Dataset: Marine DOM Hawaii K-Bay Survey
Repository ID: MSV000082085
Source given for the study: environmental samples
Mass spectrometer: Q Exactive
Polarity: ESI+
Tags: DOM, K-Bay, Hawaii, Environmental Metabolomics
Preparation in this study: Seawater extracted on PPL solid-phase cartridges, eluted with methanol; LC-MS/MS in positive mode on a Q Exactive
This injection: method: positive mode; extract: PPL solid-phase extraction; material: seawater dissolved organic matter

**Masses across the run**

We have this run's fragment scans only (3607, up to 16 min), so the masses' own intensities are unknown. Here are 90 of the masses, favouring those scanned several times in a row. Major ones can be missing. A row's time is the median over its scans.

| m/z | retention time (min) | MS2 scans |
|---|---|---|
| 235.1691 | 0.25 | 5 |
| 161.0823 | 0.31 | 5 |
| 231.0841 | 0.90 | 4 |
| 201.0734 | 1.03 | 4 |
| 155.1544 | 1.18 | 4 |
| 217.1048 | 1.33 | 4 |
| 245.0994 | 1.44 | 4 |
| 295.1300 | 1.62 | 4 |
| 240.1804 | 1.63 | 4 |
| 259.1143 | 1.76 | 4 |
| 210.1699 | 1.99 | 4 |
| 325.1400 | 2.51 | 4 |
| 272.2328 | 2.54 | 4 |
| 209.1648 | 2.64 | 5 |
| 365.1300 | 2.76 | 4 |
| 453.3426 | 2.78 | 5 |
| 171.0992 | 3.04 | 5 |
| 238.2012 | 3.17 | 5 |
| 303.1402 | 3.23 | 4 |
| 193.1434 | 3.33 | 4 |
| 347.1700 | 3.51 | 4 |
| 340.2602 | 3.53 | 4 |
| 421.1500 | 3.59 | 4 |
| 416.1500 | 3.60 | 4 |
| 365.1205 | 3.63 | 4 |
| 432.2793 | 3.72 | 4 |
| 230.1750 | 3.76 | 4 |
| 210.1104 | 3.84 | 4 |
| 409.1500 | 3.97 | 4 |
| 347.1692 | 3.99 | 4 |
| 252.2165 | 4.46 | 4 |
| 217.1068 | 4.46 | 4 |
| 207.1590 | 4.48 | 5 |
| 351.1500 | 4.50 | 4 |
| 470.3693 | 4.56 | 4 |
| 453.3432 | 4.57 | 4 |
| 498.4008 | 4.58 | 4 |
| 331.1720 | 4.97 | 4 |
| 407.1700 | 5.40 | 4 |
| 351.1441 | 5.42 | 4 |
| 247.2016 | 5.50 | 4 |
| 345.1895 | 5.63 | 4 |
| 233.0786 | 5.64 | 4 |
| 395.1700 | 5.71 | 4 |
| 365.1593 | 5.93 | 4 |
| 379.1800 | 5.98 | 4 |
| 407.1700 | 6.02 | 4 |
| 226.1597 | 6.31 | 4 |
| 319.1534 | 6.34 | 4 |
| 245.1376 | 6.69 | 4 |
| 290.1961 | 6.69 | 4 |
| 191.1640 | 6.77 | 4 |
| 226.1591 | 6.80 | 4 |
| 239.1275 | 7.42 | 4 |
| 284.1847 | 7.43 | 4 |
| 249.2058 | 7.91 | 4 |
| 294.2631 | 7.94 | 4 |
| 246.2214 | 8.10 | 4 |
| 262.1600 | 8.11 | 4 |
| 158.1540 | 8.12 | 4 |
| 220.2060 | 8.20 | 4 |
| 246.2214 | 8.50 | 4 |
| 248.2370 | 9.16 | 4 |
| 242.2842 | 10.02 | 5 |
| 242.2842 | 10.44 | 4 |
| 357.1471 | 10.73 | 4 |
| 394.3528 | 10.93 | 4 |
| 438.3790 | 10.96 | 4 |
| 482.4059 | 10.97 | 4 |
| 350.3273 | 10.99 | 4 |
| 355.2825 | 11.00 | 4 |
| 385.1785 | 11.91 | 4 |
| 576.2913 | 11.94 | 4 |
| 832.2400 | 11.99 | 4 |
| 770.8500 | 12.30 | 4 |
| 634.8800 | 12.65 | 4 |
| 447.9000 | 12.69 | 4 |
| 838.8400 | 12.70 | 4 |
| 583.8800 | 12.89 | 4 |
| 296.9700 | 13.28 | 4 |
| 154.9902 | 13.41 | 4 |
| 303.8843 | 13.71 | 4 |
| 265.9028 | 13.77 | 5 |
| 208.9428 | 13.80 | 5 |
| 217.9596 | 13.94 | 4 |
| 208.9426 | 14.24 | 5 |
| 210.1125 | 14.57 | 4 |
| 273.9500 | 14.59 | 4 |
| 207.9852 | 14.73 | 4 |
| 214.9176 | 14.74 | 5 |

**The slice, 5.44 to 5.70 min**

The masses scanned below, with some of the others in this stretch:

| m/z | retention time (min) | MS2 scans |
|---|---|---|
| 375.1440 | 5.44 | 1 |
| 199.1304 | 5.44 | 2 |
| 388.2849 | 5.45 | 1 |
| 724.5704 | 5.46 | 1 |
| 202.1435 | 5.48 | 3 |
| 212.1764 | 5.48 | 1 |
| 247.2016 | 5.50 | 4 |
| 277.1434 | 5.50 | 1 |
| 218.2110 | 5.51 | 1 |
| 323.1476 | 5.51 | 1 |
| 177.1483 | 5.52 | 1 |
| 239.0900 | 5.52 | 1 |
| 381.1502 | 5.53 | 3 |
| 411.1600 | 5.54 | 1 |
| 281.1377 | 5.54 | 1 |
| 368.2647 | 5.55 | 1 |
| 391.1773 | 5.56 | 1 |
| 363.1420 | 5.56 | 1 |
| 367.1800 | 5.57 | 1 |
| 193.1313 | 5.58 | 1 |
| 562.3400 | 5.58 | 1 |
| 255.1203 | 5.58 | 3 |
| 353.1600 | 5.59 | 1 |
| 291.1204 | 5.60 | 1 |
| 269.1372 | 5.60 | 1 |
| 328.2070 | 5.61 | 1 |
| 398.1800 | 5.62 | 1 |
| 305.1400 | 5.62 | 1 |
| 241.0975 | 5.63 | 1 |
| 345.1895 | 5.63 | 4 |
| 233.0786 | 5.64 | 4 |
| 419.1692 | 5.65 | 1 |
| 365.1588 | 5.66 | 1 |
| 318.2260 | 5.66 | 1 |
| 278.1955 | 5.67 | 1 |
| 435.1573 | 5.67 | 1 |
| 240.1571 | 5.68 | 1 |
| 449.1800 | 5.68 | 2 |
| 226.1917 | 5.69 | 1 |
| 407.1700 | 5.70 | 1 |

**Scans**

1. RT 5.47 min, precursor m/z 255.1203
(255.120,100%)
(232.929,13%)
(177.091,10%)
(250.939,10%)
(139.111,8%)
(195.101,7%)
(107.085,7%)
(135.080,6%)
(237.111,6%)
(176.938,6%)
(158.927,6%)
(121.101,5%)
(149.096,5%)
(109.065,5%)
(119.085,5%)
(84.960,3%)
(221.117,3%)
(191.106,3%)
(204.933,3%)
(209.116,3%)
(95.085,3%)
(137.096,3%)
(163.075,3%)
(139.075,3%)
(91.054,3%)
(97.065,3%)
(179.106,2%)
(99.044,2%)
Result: Best ion formula, uncertain: C11H20NaO5+. A better scan would help confirm this.
Peak assignments:
255.120: C11H20NaO5+ precursor
237.111: C11H18NaO4+ (H2O lost)
195.101: C11H15O3+
179.106: C11H15O2+
177.091: C11H13O2+
163.075: C10H11O2+
149.096: C10H13O+
139.111: C9H15O+ (C2H5NaO4 lost)
139.075: C8H11O2+
137.096: C9H13O+
135.080: C9H11O+
121.101: C9H13+
119.085: C9H11+
109.065: C7H9O+
107.085: C8H11+
99.044: C5H7O2+ (C6H13NaO3 lost)
97.065: C6H9O+ (C5H11NaO4 lost)
95.085: C7H11+ (C4H9NaO5 lost)
91.054: C7H7+

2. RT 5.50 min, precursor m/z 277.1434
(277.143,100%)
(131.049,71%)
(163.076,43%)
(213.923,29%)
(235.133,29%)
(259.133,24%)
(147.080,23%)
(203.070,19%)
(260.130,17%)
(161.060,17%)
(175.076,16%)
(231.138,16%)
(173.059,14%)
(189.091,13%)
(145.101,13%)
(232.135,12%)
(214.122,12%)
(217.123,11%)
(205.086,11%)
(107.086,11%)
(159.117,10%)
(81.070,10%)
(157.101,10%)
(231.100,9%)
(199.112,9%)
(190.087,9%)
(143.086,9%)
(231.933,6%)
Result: Ion formula C16H21O4+; adduct and structure open.
Peak assignments:
277.143: C16H21O4+ precursor
259.133: C16H19O3+ (H2O lost)
235.133: C14H19O3+ (C2H2O lost)
231.138: C15H19O2+ (CH2O2 lost)
217.123: C14H17O2+ (C2H4O2 lost)
205.086: C12H13O3+ (C4H8O lost)
203.070: C12H11O3+ (C4H10O lost)
199.112: C14H15O+ (C2H6O3 lost)
189.091: C12H13O2+ (C4H8O2 lost)
175.076: C11H11O2+ (C5H10O2 lost)
173.059: C11H9O2+ (C5H12O2 lost)
163.076: C10H11O2+ (C6H10O2 lost)
161.060: C10H9O2+ (C6H12O2 lost)
159.117: C12H15+ (C4H6O4 lost)
157.101: C12H13+ (C4H8O4 lost)
147.080: C10H11O+ (C6H10O3 lost)
145.101: C11H13+ (C5H8O4 lost)
143.086: C11H11+ (C5H10O4 lost)
131.049: C9H7O+ (C7H14O3 lost)
107.086: C8H11+ (C8H10O4 lost)
81.070: C6H9+ (C10H12O4 lost)

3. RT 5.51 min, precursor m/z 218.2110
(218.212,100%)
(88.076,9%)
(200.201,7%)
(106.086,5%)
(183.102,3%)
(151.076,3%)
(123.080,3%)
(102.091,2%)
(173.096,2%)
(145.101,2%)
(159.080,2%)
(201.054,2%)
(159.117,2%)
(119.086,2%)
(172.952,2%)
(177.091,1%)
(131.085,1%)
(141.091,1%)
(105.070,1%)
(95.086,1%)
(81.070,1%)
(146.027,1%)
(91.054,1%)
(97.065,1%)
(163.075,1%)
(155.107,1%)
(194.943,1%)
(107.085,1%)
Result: Ion formula C12H28NO2+; adduct and structure open.

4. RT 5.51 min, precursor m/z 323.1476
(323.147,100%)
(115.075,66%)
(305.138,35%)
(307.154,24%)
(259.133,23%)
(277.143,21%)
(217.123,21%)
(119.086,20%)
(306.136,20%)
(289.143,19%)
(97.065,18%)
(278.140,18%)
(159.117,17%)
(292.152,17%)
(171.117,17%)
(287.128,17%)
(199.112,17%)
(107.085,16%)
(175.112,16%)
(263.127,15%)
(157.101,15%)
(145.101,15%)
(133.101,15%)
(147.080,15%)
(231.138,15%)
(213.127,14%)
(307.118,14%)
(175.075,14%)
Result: Ion formula C17H23O6+; adduct and structure open.
Peak assignments:
323.147: C17H23O6+ precursor
307.118: C16H19O6+ (CH4 lost)
305.138: C17H21O5+ (H2O lost)
287.128: C17H19O4+ (2 H2O lost)
277.143: C16H21O4+ (CH2O2 lost)
263.127: C15H19O4+ (C2H4O2 lost)
259.133: C16H19O3+ (CH2O2 + H2O lost)
231.138: C15H19O2+ (C2H4O4 lost)
217.123: C14H17O2+ (C3H6O4 lost)
213.127: C15H17O+ (C2H6O5 lost)
199.112: C14H15O+ (C3H8O5 lost)
175.112: C12H15O+ (C5H8O5 lost)
175.075: C11H11O2+ (C6H12O4 lost)
171.117: C13H15+ (C4H8O6 lost)
159.117: C12H15+ (C5H8O6 lost)
157.101: C12H13+ (C5H10O6 lost)
147.080: C10H11O+ (C7H12O5 lost)
145.101: C11H13+ (C6H10O6 lost)
133.101: C10H13+ (C7H10O6 lost)
119.086: C9H11+
115.075: C6H11O2+
107.085: C8H11+
97.065: C6H9O+

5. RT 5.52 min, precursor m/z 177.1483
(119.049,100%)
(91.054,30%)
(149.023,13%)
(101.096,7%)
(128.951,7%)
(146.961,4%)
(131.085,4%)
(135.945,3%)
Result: Best ion formula, uncertain: C9H21O3+. The call may need more than this one scan. Some main peaks are unassigned, so the spectrum may be mixed.

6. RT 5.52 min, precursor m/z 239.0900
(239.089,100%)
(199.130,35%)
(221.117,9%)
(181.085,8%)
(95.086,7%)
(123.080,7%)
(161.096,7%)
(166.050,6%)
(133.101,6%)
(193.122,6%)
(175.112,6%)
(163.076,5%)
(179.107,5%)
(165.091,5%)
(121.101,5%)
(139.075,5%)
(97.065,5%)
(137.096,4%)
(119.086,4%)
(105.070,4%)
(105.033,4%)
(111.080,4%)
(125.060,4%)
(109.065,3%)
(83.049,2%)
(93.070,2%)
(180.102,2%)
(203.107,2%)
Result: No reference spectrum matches. No formula scored well. Mass differences fit C2H2O3 to 165.091. Low-mass fragments fit 133.101 C10H13+, 121.101 C9H13+, 119.086 C9H11+, 105.070 C8H9+, 95.086 C7H11+, 93.070 C7H9+.

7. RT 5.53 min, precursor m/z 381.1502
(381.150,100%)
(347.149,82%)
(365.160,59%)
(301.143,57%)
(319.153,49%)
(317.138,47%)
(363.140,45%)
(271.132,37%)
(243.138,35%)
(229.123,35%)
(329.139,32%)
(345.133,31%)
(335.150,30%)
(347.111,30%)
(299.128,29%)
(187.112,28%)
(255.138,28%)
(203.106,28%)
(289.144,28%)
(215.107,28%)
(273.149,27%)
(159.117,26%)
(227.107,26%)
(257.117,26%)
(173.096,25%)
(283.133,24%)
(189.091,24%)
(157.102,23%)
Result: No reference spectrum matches. No formula scored well. Mass differences fit H2O to 363.140. Low-mass fragments fit 159.117 C12H15+, 157.102 C12H13+.

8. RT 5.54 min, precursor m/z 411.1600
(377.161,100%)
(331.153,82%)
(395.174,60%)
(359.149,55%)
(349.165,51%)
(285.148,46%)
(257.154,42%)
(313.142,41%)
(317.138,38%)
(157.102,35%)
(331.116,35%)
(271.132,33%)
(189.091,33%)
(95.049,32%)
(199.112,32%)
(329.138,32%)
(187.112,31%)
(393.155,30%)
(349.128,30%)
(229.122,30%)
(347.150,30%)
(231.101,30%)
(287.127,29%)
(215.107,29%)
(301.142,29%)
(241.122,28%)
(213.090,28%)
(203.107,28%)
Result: Reads as calcium adduct ion (CaC15H33NO7S+).

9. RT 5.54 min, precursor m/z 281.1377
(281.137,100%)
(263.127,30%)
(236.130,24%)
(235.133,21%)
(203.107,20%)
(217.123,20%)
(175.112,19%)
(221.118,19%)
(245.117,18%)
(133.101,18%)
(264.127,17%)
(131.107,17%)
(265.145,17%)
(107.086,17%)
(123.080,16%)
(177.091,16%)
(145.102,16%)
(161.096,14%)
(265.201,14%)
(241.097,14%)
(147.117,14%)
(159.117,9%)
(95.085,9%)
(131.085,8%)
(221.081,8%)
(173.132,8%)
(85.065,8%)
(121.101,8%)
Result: C15H21O5+; most likely C15H20O5 as [M+H]+. No structure assigned.
Peak assignments:
281.137: C15H21O5+ precursor
263.127: C15H19O4+ (H2O lost)
245.117: C15H17O3+ (2 H2O lost)
235.133: C14H19O3+ (CH2O2 lost)
221.118: C13H17O3+ (C2H4O2 lost)
221.081: C12H13O4+ (C3H8O lost)
217.123: C14H17O2+ (CH2O2 + H2O lost)
203.107: C13H15O2+ (C2H6O3 lost)
177.091: C11H13O2+ (C4H8O3 lost)
175.112: C12H15O+ (C3H6O4 lost)
173.132: C13H17+ (C2H4O5 lost)
161.096: C11H13O+ (C4H8O4 lost)
159.117: C12H15+ (C3H6O5 lost)
147.117: C11H15+ (C4H6O5 lost)
145.102: C11H13+ (C4H8O5 lost)
133.101: C10H13+ (C5H8O5 lost)
131.107: C7H15O2+ (C8H6O3 lost)
131.085: C10H11+ (C5H10O5 lost)
123.080: C8H11O+ (C7H10O4 lost)
121.101: C9H13+ (C6H8O5 lost)
107.086: C8H11+ (C7H10O5 lost)
95.085: C7H11+ (C8H10O5 lost)
85.065: C5H9O+ (C10H12O4 lost)

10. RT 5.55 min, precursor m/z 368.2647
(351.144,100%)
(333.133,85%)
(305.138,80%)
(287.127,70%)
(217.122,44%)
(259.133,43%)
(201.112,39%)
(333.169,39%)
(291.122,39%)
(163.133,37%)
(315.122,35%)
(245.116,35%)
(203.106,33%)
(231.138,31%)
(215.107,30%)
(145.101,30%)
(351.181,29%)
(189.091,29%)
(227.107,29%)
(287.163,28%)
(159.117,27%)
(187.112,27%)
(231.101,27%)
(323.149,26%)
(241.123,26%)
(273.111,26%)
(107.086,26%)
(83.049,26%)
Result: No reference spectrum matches. No formula scored well. Low-mass fragments fit 163.133 C8H19O3+, 159.117 C12H15+, 145.101 C11H13+, 107.086 C8H11+.

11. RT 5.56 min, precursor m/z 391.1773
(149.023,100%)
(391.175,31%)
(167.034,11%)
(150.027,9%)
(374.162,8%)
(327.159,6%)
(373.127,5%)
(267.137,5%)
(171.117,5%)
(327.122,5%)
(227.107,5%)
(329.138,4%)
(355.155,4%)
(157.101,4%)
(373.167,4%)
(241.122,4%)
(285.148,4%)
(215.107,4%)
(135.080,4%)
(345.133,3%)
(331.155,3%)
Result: C21H27O7+; most likely C21H26O7 as [M+H]+. No structure assigned.
Candidates for C21H26O7 [M+H]+, with the chance of each:
Salvinorin B, COC(=O)C1CC(O)C(=O)C2C1(C)CCC1C(=O)OC(c3ccoc3)CC12C, p=12%
C=C1CC23CC1(O)CCC2C12C=COC(O1)C(C)(C(=O)OC)C2C3C(=O)OC, p=10%
CCOC(=O)C1CC(O)CC2C1C1CC3(OC(c4ccoc4)CC23C)C(=O)O1, p=6%
none of these, p=72%
Peak assignments:
391.175: C21H27O7+ precursor
373.167: C21H25O6+ (H2O lost)
355.155: C21H23O5+ (2 H2O lost)
329.138: C19H21O5+ (C2H6O2 lost)
327.159: C20H23O4+ (CH2O2 + H2O lost)
327.122: C19H19O5+
285.148: C18H21O3+ (C3H6O4 lost)
267.137: C18H19O2+ (C3H8O5 lost)
241.122: C16H17O2+ (C5H10O5 lost)
227.107: C15H15O2+ (C6H12O5 lost)
171.117: C13H15+
167.034: C8H7O4+
157.101: C12H13+
149.023: C8H5O3+

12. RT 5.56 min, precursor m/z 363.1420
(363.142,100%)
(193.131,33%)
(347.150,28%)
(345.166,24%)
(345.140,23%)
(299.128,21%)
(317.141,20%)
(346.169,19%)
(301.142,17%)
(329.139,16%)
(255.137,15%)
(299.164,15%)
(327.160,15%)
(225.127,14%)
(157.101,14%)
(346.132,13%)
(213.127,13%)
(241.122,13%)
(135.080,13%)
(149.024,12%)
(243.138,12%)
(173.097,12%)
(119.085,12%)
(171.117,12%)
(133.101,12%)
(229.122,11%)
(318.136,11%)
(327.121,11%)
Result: Best ion formula, uncertain: C19H23O7+. A better scan would help confirm this.
Peak assignments:
363.142: C19H23O7+ precursor
327.121: C19H19O5+ (2 H2O lost)
301.142: C18H21O4+ (CH2O3 lost)
299.128: C18H19O4+ (CH2O2 + H2O lost)
255.137: C17H19O2+ (C2H4O5 lost)
243.138: C16H19O2+ (C3H4O5 lost)
241.122: C16H17O2+ (C3H6O5 lost)
229.122: C15H17O2+ (C4H6O5 lost)
225.127: C16H17O+ (C3H6O6 lost)
213.127: C15H17O+ (C4H6O6 lost)
173.097: C12H13O+ (C7H10O6 lost)
171.117: C13H15+ (C6H8O7 lost)
157.101: C12H13+
149.024: C8H5O3+
135.080: C9H11O+
133.101: C10H13+
119.085: C9H11+

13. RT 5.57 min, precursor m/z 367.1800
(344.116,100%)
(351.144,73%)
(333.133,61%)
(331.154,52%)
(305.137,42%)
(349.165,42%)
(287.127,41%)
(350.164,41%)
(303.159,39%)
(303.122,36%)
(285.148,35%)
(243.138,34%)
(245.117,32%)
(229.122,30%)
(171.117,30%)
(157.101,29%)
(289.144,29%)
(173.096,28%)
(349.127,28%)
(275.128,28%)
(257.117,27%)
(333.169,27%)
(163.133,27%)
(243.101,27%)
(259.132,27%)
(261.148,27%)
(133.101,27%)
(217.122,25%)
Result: Reads as metal adduct ion.

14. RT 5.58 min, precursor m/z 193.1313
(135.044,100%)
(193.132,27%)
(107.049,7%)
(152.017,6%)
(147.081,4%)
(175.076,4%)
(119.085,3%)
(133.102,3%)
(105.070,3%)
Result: Best ion formula, uncertain: C9H18N2NaO+. This ion alone may not settle the call. Some main peaks are unassigned, so the spectrum may be mixed.

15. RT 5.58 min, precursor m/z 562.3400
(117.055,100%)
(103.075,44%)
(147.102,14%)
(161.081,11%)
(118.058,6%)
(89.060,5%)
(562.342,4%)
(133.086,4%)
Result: C24H52NO13+; most likely C24H48O13 as [M+NH4]+. No structure assigned.
Candidates for C24H48O13 [M+NH4]+, with the chance of each:
COCCOCCOCCOCCOCCOCCOCCOCCOCCOCCOCC(=O)OC, p=29%
COC(=O)CCOCCOCCOCCOCCOCCOCCOCCOCCOCCOCCO, p=24%
COCCOCCOCCOCCOCCOCCOCCOCCOCCOCCOCCC(=O)O, p=3%
none of these, p=44%
Peak assignments:
562.342: C24H52NO13+ precursor
161.081: C7H13O4+
147.102: C7H15O3+
117.055: C5H9O3+
103.075: C5H11O2+
89.060: C4H9O2+

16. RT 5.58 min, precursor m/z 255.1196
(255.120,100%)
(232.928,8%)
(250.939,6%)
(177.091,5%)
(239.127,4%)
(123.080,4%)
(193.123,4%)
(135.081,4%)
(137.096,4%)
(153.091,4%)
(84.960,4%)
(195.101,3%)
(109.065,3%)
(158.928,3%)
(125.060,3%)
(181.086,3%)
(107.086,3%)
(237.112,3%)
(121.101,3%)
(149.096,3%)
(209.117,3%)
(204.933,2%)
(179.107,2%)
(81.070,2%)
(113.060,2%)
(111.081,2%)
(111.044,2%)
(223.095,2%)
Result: Best ion formula, uncertain: C11H20NaO5+. A better scan would help confirm this.
Peak assignments:
255.120: C11H20NaO5+ precursor
223.095: C10H16NaO4+ (CH4O lost)
195.101: C11H15O3+
181.086: C10H13O3+
179.107: C11H15O2+
177.091: C11H13O2+
153.091: C9H13O2+
149.096: C10H13O+
137.096: C9H13O+
135.081: C9H11O+
125.060: C7H9O2+
123.080: C8H11O+
121.101: C9H13+
113.060: C6H9O2+ (C5H11NaO3 lost)
111.081: C7H11O+ (C4H9NaO4 lost)
111.044: C6H7O2+
109.065: C7H9O+
107.086: C8H11+
81.070: C6H9+ (C5H11NaO5 lost)

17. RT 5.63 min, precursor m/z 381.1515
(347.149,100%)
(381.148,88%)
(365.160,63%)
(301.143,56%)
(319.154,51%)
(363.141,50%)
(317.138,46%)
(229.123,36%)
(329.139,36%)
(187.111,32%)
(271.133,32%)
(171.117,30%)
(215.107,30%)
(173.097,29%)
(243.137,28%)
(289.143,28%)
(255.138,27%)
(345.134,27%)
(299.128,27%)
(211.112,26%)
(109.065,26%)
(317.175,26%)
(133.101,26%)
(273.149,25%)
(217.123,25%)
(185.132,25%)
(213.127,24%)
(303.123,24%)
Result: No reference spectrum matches. Tentative formulas, best first: C19H25O8+, score 0.63. Top candidate: [M+H]+ of C19H24O8. If C19H25O8+: assigned ions: 345.134 C19H21O6+, 319.154 C18H23O5+, 317.138 C18H21O5+, 303.123 C17H19O5+, 301.143 C18H21O4+, 299.128 C18H19O4+, 289.143 C17H21O4+, 273.149 C17H21O3+, 271.133 C17H19O3+, 255.138 C17H19O2+, 243.137 C16H19O2+, 229.123 C15H17O2+, 217.123 C14H17O2+, 215.107 C14H15O2+, 213.127 C15H17O+, 211.112 C15H15O+, 187.111 C13H15O+, 185.132 C14H17+, 173.097 C12H13O+, 171.117 C13H15+, 133.101 C10H13+, 109.065 C7H9O+. Mass differences fit H2O to 363.141.

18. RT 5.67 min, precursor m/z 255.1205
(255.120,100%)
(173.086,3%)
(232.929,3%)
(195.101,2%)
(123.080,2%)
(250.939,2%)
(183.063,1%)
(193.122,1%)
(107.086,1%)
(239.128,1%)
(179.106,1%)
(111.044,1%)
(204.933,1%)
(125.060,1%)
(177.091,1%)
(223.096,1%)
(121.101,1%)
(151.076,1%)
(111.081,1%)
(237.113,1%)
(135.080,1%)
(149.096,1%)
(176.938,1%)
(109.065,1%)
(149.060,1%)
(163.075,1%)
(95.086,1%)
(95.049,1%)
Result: Best ion formula, uncertain: C11H20NaO5+. A better scan would help confirm this.
Peak assignments:
255.120: C11H20NaO5+ precursor
195.101: C11H15O3+
183.063: C7H12NaO4+ (C4H8O lost)
179.106: C11H15O2+
177.091: C11H13O2+
163.075: C10H11O2+
151.076: C9H11O2+
149.096: C10H13O+
149.060: C9H9O2+
135.080: C9H11O+
125.060: C7H9O2+
123.080: C8H11O+
121.101: C9H13+
111.081: C7H11O+ (C4H9NaO4 lost)
111.044: C6H7O2+
109.065: C7H9O+
107.086: C8H11+
95.086: C7H11+ (C4H9NaO5 lost)
95.049: C6H7O+

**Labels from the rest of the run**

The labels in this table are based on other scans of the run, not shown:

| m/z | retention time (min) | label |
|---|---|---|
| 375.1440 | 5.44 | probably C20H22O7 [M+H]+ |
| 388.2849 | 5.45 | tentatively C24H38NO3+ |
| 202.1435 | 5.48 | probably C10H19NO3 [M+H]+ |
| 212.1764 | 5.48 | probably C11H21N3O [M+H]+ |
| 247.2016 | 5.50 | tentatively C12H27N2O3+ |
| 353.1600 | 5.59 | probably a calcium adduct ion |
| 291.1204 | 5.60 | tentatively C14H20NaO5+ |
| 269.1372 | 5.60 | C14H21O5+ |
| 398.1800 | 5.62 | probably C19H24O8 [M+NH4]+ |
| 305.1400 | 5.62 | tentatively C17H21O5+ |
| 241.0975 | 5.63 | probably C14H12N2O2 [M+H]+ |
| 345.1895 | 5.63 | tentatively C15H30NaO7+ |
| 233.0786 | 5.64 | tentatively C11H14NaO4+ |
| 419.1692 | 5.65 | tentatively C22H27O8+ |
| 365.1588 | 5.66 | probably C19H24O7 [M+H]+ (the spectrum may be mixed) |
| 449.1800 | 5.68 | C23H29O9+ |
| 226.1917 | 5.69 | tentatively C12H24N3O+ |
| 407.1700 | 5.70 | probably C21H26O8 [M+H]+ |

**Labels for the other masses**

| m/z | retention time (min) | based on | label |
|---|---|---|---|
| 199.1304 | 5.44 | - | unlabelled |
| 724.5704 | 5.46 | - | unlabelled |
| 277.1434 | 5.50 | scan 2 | C16H21O4+ |
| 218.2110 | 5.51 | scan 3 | probably C12H28NO2+ |
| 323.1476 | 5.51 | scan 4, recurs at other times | C17H23O6+ (perhaps background, or a peak's tail) |
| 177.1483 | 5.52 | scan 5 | tentatively C9H21O3+ (the spectrum may be mixed) |
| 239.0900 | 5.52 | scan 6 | unlabelled |
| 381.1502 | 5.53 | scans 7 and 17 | unlabelled |
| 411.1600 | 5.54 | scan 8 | probably a calcium adduct ion |
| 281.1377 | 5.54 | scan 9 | probably C15H20O5 [M+H]+ |
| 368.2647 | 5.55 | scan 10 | unlabelled |
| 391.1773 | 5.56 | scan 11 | probably C21H26O7 [M+H]+ |
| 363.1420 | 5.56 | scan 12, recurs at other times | tentatively C19H23O7+ (perhaps background, or a peak's tail) |
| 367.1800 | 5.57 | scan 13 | probably a metal adduct ion |
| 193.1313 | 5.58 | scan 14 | tentatively C9H18N2NaO+ (the spectrum may be mixed) |
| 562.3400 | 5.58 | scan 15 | probably C24H48O13 [M+NH4]+ |
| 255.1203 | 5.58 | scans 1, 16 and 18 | tentatively C11H20NaO5+ |
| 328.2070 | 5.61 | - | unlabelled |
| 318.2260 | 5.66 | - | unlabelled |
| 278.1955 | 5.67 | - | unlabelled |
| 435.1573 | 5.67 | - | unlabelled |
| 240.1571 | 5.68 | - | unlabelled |